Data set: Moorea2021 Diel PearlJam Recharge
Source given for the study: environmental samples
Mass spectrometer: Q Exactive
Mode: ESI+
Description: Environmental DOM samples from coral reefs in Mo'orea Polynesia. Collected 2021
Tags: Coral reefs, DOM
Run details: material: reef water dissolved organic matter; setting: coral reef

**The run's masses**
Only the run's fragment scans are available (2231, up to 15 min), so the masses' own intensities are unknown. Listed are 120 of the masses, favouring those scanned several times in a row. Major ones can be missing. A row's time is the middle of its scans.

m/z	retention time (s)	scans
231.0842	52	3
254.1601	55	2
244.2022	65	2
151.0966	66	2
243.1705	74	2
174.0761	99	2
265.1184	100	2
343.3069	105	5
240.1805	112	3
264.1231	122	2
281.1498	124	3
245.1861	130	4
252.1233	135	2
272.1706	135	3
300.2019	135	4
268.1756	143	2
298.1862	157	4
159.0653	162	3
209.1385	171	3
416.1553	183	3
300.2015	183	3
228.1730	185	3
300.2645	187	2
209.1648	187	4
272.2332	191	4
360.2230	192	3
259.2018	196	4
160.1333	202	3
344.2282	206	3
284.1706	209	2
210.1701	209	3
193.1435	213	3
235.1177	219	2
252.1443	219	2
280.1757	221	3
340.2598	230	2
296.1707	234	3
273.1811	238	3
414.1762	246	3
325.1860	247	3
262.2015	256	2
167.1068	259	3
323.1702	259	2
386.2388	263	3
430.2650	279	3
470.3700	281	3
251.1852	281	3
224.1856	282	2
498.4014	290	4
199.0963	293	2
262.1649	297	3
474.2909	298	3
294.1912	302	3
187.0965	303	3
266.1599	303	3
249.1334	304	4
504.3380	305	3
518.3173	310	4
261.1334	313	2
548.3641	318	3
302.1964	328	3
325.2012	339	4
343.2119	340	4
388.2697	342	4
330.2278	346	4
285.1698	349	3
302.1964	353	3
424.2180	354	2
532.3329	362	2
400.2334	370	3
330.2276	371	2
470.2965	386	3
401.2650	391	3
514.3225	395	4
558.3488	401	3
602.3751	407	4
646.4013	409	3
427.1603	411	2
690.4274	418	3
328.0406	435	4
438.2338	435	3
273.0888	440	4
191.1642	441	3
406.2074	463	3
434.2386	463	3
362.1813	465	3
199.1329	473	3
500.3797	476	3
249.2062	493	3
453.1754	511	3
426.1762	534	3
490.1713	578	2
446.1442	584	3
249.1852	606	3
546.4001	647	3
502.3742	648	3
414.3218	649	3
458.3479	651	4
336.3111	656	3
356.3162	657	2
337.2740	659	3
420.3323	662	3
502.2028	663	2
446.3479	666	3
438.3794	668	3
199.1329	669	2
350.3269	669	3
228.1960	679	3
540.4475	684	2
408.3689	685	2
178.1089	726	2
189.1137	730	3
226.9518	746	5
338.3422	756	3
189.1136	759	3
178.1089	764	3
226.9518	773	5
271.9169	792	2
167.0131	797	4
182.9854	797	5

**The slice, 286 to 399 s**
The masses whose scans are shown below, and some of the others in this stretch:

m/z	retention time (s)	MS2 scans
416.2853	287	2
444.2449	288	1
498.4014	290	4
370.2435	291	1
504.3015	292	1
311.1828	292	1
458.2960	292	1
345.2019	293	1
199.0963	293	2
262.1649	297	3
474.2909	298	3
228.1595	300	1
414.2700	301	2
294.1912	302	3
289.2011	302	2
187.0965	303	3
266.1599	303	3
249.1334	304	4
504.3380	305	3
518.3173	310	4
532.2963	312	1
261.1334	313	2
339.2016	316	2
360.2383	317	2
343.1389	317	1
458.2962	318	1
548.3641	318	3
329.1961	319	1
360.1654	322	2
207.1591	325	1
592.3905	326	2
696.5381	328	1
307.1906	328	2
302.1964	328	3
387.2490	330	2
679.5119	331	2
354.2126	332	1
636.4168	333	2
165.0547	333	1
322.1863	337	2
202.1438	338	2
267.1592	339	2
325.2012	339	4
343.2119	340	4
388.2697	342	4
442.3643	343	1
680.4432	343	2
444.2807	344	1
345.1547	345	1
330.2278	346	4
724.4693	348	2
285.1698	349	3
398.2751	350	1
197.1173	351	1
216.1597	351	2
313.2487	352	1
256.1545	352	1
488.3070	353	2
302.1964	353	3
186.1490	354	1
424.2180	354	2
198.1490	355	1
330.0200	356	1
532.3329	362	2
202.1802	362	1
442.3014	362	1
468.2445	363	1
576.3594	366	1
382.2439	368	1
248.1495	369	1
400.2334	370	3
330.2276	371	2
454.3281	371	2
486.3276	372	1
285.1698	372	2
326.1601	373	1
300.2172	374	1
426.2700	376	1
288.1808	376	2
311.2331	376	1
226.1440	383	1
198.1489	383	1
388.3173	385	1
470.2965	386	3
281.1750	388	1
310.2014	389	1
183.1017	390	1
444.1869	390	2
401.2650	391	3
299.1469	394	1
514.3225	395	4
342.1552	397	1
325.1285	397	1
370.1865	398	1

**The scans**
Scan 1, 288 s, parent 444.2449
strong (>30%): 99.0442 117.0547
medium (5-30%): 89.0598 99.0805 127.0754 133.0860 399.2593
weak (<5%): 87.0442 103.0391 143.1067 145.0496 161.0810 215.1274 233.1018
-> Likely formula C18H34O11 ([M+NH4]+, ion C18H38NO11+). Confidence 0.95.
Possible structures for C18H34O11 [M+NH4]+ (probability): O=C(O)CCOCCOCCOCCOCCOCCOCCOCCC(=O)O (12%); not listed (88%)

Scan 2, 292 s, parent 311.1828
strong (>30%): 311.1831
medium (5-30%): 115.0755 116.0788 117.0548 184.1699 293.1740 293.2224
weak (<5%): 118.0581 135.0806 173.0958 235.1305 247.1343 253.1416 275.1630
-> Ion formula C15H28NaO5+; adduct and structure open. Another ion of the same compound would help confirm this. Confidence 0.91.

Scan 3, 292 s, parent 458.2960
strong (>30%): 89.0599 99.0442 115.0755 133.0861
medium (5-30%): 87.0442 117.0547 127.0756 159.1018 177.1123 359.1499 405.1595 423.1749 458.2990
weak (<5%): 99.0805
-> Assigned ions: 115.0755 C6H11O2+, 99.0442 C5H7O2+, 89.0599 C4H9O2+. Likely formula C20H40O10 ([M+NH4]+, ion C20H44NO10+). Confidence 0.93.
Possible structures for C20H40O10 [M+NH4]+ (probability): C=COCCOCCOCCOCCOCCOCCOCCOCCOCCO (in silico) (8%); CCCOC(=O)CCOCCOCCOCCOCCOCCOCCOCCO (in silico) (5%); not listed (87%)

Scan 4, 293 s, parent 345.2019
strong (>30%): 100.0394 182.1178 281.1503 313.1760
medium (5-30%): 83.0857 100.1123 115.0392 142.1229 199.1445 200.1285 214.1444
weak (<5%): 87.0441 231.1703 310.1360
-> Mass differences fit CH4O to 313.1760, C6H10O4 to 199.1445. Likely COC(=O)CCC(=O)NCCCCCCNC(=O)CCC(=O)OC (C16H28N2O6, [M+H]+). Confidence 0.70.
Possible structures for C16H28N2O6 [M+H]+ (probability): COC(=O)CCC(=O)NCCCCCCNC(=O)CCC(=O)OC (70%); not listed (30%)

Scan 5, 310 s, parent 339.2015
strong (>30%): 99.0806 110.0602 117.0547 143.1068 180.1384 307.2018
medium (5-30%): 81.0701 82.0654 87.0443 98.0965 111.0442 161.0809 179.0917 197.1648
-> Best ion formula, uncertain: C15H31O8+. A better scan would help confirm this. Much of the strong signal is not assigned to this ion.

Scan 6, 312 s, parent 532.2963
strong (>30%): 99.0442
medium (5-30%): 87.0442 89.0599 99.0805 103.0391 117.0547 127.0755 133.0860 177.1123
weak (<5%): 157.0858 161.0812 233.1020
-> Likely formula C22H42O13 ([M+NH4]+, ion C22H46NO13+). Confidence 0.92. Likely class: Carboxylic acids and derivatives.
Possible structures for C22H42O13 [M+NH4]+ (probability): O=C(O)CCOCCOCCOCCOCCOCCOCCOCCOCCOCCC(=O)O (38%); not listed (62%)

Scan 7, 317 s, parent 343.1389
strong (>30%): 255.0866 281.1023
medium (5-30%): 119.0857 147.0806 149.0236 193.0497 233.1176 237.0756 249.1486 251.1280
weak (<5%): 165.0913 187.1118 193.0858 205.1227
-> [M+H]+ of C16H22O8; a weak lead is bis[2-(2-hydroxyethoxy)ethyl] benzene-1,4-dicarboxylate, O=C(OCCOCCO)c1ccc(C(=O)OCCOCCO)cc1 or something close to it. Confidence 0.51.
Possible structures for C16H22O8 [M+H]+ (probability): bis[2-(2-hydroxyethoxy)ethyl] benzene-1,4-dicarboxylate, O=C(OCCOCCO)c1ccc(C(=O)OCCOCCO)cc1 (27%); bis[2-(2-hydroxyethoxy)ethyl] benzene-1,3-dicarboxylate, O=C(OCCOCCO)c1cccc(C(=O)OCCOCCO)c1 (6%); not listed (67%)

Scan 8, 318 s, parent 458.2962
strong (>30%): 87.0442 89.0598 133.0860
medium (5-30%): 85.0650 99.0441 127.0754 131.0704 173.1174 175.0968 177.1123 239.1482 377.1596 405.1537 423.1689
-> Assigned ions: 173.1174 C9H17O3+, 133.0860 C6H13O3+, 131.0704 C6H11O3+, 89.0598 C4H9O2+, 87.0442 C4H7O2+, 85.0650 C5H9O+. Likely formula C20H40O10 ([M+NH4]+, ion C20H44NO10+). Confidence 0.95.

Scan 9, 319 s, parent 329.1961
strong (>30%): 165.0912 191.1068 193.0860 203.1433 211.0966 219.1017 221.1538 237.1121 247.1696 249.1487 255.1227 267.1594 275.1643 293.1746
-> Likely formula C17H28O6 ([M+H]+, ion C17H29O6+). Confidence 0.98.

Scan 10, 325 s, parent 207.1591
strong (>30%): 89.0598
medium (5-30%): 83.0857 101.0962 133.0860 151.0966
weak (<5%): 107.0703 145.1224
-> C10H22O4, seen as [M+H]+; assigned to Triethylene glycol monobutyl ether, CCCCOCCOCCOCCO. Confidence 0.98. Likely class: Organooxygen compounds.
Possible structures for C10H22O4 [M+H]+ (probability): Triethylene glycol monobutyl ether, CCCCOCCOCCOCCO (98%); not listed (2%)

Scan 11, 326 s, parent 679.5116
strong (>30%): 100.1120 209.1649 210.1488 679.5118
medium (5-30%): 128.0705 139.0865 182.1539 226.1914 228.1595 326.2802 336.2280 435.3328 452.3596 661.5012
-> Mass differences fit H2O to 661.5012. Fragment formulas: 210.1488 C12H20NO2+, 209.1649 C12H21N2O+, 100.1120 C6H14N+. [M+H]+ of C36H66N6O6; a weak lead is O=C1CCCCC(=O)NCCCCCCNC(=O)CCCCC(=O)NCCCCCCNC(=O)CCCCC(=O)NCCCCCCN1 or something close to it. Confidence 0.51. Likely class: Lactams.
Possible structures for C36H66N6O6 [M+H]+ (probability): O=C1CCCCC(=O)NCCCCCCNC(=O)CCCCC(=O)NCCCCCCNC(=O)CCCCC(=O)NCCCCCCN1 (35%); not listed (65%)

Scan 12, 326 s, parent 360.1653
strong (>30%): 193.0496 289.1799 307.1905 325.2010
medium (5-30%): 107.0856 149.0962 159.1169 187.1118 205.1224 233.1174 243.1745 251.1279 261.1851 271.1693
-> Appears at about the same time as scan 7, and the two masses fit one molecule, C16H22O8, as [M+H]+ there and [M+NH4]+ here. So this ion is probably C16H26NO8+.

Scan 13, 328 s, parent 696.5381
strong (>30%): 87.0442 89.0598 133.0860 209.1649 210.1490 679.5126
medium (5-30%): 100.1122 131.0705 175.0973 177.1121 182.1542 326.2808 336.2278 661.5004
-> Comes out with scan 11, and the two masses fit one molecule, C36H66N6O6, as [M+H]+ there and [M+NH4]+ here. That would make the ion C36H70N7O6+.

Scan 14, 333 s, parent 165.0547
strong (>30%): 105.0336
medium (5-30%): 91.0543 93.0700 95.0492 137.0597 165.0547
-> Assigned ions: 105.0336 C7H5O+, 95.0492 C6H7O+, 93.0700 C7H9+, 91.0543 C7H7+. Ion formula C9H9O3+; adduct and structure open. Confidence 1.00.

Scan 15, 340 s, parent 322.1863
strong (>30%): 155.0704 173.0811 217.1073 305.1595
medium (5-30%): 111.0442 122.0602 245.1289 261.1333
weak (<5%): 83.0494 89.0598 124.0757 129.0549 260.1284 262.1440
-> Ion formula C14H28NO7+; adduct and structure open. Confidence 1.00.

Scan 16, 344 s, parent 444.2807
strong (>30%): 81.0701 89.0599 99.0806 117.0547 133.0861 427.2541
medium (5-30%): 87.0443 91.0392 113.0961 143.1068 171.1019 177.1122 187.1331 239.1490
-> Fragments: 117.0547 C5H9O3+, 89.0599 C4H9O2+. Likely formula C19H38O10 ([M+NH4]+, ion C19H42NO10+). Confidence 0.95.

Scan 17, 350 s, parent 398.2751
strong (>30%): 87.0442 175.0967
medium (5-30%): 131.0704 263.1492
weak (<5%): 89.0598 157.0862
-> Fragment formulas: 175.0967 C8H15O4+, 131.0704 C6H11O3+, 89.0598 C4H9O2+, 87.0442 C4H7O2+. Likely formula C18H36O8 ([M+NH4]+, ion C18H40NO8+). Confidence 0.99.

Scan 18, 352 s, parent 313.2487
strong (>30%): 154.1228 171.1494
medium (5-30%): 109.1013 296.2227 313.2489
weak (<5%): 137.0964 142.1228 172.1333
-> Ion formula C17H33N2O3+; adduct and structure open. Confidence 0.95.

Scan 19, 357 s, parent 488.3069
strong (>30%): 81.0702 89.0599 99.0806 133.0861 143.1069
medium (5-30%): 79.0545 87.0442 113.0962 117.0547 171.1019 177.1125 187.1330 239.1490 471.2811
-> Fragments: 133.0861 C6H13O3+, 99.0806 C6H11O+, 89.0599 C4H9O2+. Likely formula C21H42O11 ([M+NH4]+, ion C21H46NO11+). Confidence 0.96.

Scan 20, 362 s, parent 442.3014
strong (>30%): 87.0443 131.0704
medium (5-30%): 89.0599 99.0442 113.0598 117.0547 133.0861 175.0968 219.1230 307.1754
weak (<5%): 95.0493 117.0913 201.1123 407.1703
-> Assigned product ions: 219.1230 C10H19O5+, 133.0861 C6H13O3+, 131.0704 C6H11O3+, 113.0598 C6H9O2+, 89.0599 C4H9O2+, 87.0443 C4H7O2+. Likely formula C20H40O9 ([M+NH4]+, ion C20H44NO9+). Confidence 0.96.

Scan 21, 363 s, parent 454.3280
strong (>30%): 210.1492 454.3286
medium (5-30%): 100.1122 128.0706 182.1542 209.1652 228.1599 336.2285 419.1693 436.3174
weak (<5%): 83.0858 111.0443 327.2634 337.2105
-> Peaks explained: 436.3174 C24H42N3O4+, 228.1599 C12H22NO3+, 210.1492 C12H20NO2+, 209.1652 C12H21N2O+, 182.1542 C11H20NO+, 100.1122 C6H14N+. Likely formula C24H43N3O5 ([M+H]+, ion C24H44N3O5+). Confidence 0.95.

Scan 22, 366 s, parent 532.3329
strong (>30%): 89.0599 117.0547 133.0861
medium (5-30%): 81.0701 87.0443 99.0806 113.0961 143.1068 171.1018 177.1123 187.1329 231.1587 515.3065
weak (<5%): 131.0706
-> Likely formula C23H46O12 ([M+NH4]+, ion C23H50NO12+). Confidence 0.99.

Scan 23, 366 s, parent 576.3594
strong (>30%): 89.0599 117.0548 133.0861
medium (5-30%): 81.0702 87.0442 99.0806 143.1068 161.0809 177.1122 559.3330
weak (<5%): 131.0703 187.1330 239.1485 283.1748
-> Assigned product ions: 559.3330 C25H51O13+, 133.0861 C6H13O3+, 117.0548 C5H9O3+, 99.0806 C6H11O+, 89.0599 C4H9O2+, 87.0442 C4H7O2+. Likely formula C25H50O13 ([M+NH4]+, ion C25H54NO13+). Confidence 1.00.

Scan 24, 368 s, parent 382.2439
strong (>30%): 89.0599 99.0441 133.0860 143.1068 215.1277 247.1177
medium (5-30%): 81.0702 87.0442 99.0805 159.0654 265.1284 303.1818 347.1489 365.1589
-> Fragments: 133.0860 C6H13O3+, 99.0441 C5H7O2+, 89.0599 C4H9O2+. Likely formula C17H32O8 ([M+NH4]+, ion C17H36NO8+). Confidence 0.97.

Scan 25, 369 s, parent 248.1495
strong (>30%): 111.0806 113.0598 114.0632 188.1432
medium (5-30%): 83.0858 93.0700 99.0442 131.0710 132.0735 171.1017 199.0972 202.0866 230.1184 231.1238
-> Mass differences fit NH3 to 231.1238. Fragment formulas: 113.0598 C6H9O2+, 111.0806 C7H11O+, 99.0442 C5H7O2+. Likely formula C11H18O5 ([M+NH4]+, ion C11H22NO5+). Confidence 0.85.

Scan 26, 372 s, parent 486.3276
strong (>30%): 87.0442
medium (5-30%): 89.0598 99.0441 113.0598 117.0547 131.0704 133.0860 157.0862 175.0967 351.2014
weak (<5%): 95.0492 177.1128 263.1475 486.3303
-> Fragments: 89.0598 C4H9O2+, 87.0442 C4H7O2+. Likely formula C22H44O10 ([M+NH4]+, ion C22H48NO10+). Confidence 0.96.

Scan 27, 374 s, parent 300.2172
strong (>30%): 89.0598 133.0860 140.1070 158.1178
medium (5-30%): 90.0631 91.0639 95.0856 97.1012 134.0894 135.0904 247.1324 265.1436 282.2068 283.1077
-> Assigned product ions: 158.1178 C8H16NO2+, 140.1070 C8H14NO+, 97.1012 C7H13+, 95.0856 C7H11+. Ion formula C16H30NO4+; adduct and structure open. Confidence 0.97.

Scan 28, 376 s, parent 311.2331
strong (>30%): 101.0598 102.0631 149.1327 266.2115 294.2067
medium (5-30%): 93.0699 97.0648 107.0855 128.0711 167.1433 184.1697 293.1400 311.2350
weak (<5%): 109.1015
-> Best ion formula, uncertain: C17H31N2O3+. Confidence 0.82.

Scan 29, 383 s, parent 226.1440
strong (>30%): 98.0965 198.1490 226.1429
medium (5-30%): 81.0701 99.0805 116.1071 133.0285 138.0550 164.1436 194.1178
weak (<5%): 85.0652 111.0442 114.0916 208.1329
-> Ion formula C12H20NO3+; adduct and structure open. Confidence 0.99.

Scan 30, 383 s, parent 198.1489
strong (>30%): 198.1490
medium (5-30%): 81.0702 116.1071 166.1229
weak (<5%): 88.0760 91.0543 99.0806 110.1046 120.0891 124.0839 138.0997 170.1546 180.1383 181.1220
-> Mass differences fit NH3 to 181.1220, H2O to 180.1383, CO to 170.1546, CH4O to 166.1229. Assigned ions: 116.1071 C6H14NO+, 81.0702 C6H9+. Ion formula C11H20NO2+; adduct and structure open. Confidence 0.99.
Possible structures for C11H16O2 [M+NH4]+ (probability): Dihydroactinidiolide, CC1(C)CCCC2(C)OC(=O)C=C12 (22%); not listed (78%)

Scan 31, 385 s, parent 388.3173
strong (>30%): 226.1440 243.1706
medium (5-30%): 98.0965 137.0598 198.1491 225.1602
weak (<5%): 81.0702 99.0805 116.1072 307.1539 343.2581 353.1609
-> Small ions: 137.0598 C8H9O2+, 98.0965 C6H12N+.

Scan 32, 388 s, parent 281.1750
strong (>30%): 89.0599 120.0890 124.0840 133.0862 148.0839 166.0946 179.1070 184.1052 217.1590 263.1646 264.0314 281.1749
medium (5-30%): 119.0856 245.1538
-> Mass differences fit H2O to 263.1646, 2 H2O to 245.1538, CH2O2 + H2O to 217.1590. Peaks explained: 217.1590 C15H21O+, 179.1070 C11H15O2+. Likely formula C16H24O4 ([M+H]+, ion C16H25O4+).

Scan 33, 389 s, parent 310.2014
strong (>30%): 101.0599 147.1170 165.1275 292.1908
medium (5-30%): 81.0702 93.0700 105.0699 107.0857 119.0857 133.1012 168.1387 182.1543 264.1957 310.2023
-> Ion formula C17H28NO4+; adduct and structure open. Confidence 1.00.

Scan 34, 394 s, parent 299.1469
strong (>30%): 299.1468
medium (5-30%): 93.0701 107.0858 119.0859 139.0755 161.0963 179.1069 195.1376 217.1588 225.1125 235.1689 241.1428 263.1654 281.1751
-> Likely formula C13H24O6 ([M+Na]+, ion C13H24NaO6+). Another ion of the same compound would help confirm this. Confidence 0.93.

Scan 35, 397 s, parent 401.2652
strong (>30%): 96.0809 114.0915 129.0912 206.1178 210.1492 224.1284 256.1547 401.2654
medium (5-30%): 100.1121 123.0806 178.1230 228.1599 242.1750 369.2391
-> Mass differences fit CH4O to 369.2391. Peaks explained: 256.1547 C13H22NO4+, 224.1284 C12H18NO3+, 114.0915 C6H12NO+. Tentatively COC(=O)CCCCCNC(=O)CCCCC(=O)NCCCCCC(=O)OC (C20H36N2O6, [M+H]+). Confidence 0.61. Likely class: Fatty Acyls.
Possible structures for C20H36N2O6 [M+H]+ (probability): COC(=O)CCCCCNC(=O)CCCCC(=O)NCCCCCC(=O)OC (61%); not listed (39%)

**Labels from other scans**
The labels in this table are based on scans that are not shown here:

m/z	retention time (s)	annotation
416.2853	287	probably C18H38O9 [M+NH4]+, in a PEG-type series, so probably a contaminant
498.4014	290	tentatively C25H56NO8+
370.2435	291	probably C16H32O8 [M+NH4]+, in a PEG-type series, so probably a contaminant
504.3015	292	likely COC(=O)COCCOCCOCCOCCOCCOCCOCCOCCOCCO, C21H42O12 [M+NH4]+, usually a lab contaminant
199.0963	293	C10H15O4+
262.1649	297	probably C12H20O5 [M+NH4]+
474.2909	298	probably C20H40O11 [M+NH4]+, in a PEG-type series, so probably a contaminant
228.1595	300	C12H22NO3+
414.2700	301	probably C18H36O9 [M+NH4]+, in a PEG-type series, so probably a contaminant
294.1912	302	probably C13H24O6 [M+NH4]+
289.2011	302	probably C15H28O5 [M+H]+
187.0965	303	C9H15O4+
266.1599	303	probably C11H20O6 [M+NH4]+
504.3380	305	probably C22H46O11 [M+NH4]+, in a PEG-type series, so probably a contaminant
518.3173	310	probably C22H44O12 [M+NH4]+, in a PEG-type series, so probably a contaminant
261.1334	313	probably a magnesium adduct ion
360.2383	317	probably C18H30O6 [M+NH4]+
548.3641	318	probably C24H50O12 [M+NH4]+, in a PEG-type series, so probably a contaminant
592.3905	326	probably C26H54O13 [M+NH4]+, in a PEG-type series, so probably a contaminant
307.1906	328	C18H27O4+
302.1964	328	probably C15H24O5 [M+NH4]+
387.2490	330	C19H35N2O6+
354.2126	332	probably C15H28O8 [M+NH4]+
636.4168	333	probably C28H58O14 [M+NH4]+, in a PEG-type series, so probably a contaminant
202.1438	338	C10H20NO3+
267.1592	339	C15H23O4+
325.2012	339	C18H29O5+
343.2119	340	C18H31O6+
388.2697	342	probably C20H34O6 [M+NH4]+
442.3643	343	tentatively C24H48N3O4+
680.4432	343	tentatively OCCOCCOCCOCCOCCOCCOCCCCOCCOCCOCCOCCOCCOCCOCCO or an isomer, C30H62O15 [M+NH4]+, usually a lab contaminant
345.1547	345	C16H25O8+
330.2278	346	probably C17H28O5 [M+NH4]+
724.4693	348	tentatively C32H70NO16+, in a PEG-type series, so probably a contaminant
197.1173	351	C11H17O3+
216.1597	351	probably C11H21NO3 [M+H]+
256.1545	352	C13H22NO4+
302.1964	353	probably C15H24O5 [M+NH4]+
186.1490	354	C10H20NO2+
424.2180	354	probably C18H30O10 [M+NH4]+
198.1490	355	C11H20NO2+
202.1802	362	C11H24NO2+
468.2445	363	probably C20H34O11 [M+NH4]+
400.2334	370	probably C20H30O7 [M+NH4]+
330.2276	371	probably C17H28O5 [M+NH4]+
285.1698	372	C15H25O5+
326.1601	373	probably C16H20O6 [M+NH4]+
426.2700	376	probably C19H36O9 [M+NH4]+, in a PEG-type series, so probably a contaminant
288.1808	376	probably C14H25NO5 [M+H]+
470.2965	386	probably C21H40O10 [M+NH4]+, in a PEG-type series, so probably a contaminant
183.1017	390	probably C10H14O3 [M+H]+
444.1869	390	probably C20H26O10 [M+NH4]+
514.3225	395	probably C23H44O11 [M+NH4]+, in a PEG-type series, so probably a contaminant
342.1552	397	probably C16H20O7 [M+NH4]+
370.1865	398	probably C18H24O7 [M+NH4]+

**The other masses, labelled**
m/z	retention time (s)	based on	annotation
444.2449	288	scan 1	probably C18H34O11 [M+NH4]+
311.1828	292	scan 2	probably C15H28NaO5+
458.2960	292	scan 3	probably C20H40O10 [M+NH4]+, in a PEG-type series, so probably a contaminant
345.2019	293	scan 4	likely COC(=O)CCC(=O)NCCCCCCNC(=O)CCC(=O)OC, C16H28N2O6 [M+H]+, usually a lab contaminant
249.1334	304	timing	probably [M+H]+ of the molecule that gives 266.1599 (C11H20O6)
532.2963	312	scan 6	probably C22H42O13 [M+NH4]+
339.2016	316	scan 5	tentatively C15H31O8+ (the spectrum may be mixed)
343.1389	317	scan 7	tentatively bis[2-(2-hydroxyethoxy)ethyl] benzene-1,4-dicarboxylate or an isomer, C16H22O8 [M+H]+, usually a lab contaminant
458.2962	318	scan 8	probably C20H40O10 [M+NH4]+, in a PEG-type series, so probably a contaminant
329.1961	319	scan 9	probably C17H28O6 [M+H]+
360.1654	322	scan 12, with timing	probably [M+NH4]+ of the molecule that gives 343.1389 (C16H22O8), usually a lab contaminant
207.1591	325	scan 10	Triethylene glycol monobutyl ether, C10H22O4 [M+H]+, usually a lab contaminant
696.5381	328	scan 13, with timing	probably [M+NH4]+ of the molecule that gives 679.5119 (C36H66N6O6), usually a lab contaminant
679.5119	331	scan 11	tentatively O=C1CCCCC(=O)NCCCCCCNC(=O)CCCCC(=O)NCCCCCCNC(=O)CCCCC(=O)NCCCCCCN1 or an isomer, C36H66N6O6 [M+H]+, usually a lab contaminant
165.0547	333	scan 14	C9H9O3+
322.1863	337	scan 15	C14H28NO7+
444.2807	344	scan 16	probably C19H38O10 [M+NH4]+, in a PEG-type series, so probably a contaminant
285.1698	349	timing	probably [M+H]+ of the molecule that gives 302.1964 (C15H24O5)
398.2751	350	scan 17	probably C18H36O8 [M+NH4]+
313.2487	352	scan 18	C17H33N2O3+
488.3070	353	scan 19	probably C21H42O11 [M+NH4]+, in a PEG-type series, so probably a contaminant
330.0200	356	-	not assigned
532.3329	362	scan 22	probably C23H46O12 [M+NH4]+, in a PEG-type series, so probably a contaminant
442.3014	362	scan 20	probably C20H40O9 [M+NH4]+
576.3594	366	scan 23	probably C25H50O13 [M+NH4]+, in a PEG-type series, so probably a contaminant
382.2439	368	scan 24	probably C17H32O8 [M+NH4]+, in a PEG-type series, so probably a contaminant
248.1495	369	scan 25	probably C11H18O5 [M+NH4]+
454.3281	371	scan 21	probably C24H43N3O5 [M+H]+
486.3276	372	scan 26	probably C22H44O10 [M+NH4]+
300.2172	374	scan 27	C16H30NO4+
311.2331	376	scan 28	tentatively C17H31N2O3+
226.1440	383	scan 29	C12H20NO3+
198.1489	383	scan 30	C11H20NO2+
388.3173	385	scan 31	not assigned
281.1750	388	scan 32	probably C16H24O4 [M+H]+
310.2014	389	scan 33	C17H28NO4+
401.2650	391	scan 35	tentatively COC(=O)CCCCCNC(=O)CCCCC(=O)NCCCCCC(=O)OC, C20H36N2O6 [M+H]+, usually a lab contaminant
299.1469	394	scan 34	probably C13H24O6 [M+Na]+
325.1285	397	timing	probably [M+H]+ of the molecule that gives 342.1552 (C16H20O7)

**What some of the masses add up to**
- At 303 s, 2 masses probably come from one molecule, C11H20O6: 266.1599 [M+NH4]+ and 249.1334 [M+H]+.
- At 317 s, 2 masses probably come from one molecule, tentatively bis[2-(2-hydroxyethoxy)ethyl] benzene-1,4-dicarboxylate or an isomer (C16H22O8), usually a lab contaminant: 343.1389 [M+H]+ and 360.1654 [M+NH4]+.
- At 331 s, 2 masses probably come from one molecule, tentatively O=C1CCCCC(=O)NCCCCCCNC(=O)CCCCC(=O)NCCCCCCNC(=O)CCCCC(=O)NCCCCCCN1 or an isomer (C36H66N6O6), usually a lab contaminant: 679.5119 [M+H]+ and 696.5381 [M+NH4]+.
- At 353 s, 2 masses probably come from one molecule, C15H24O5: 302.1964 [M+NH4]+ and 285.1698 [M+H]+.
- At 397 s, 2 masses probably come from one molecule, C16H20O7: 342.1552 [M+NH4]+ and 325.1285 [M+H]+.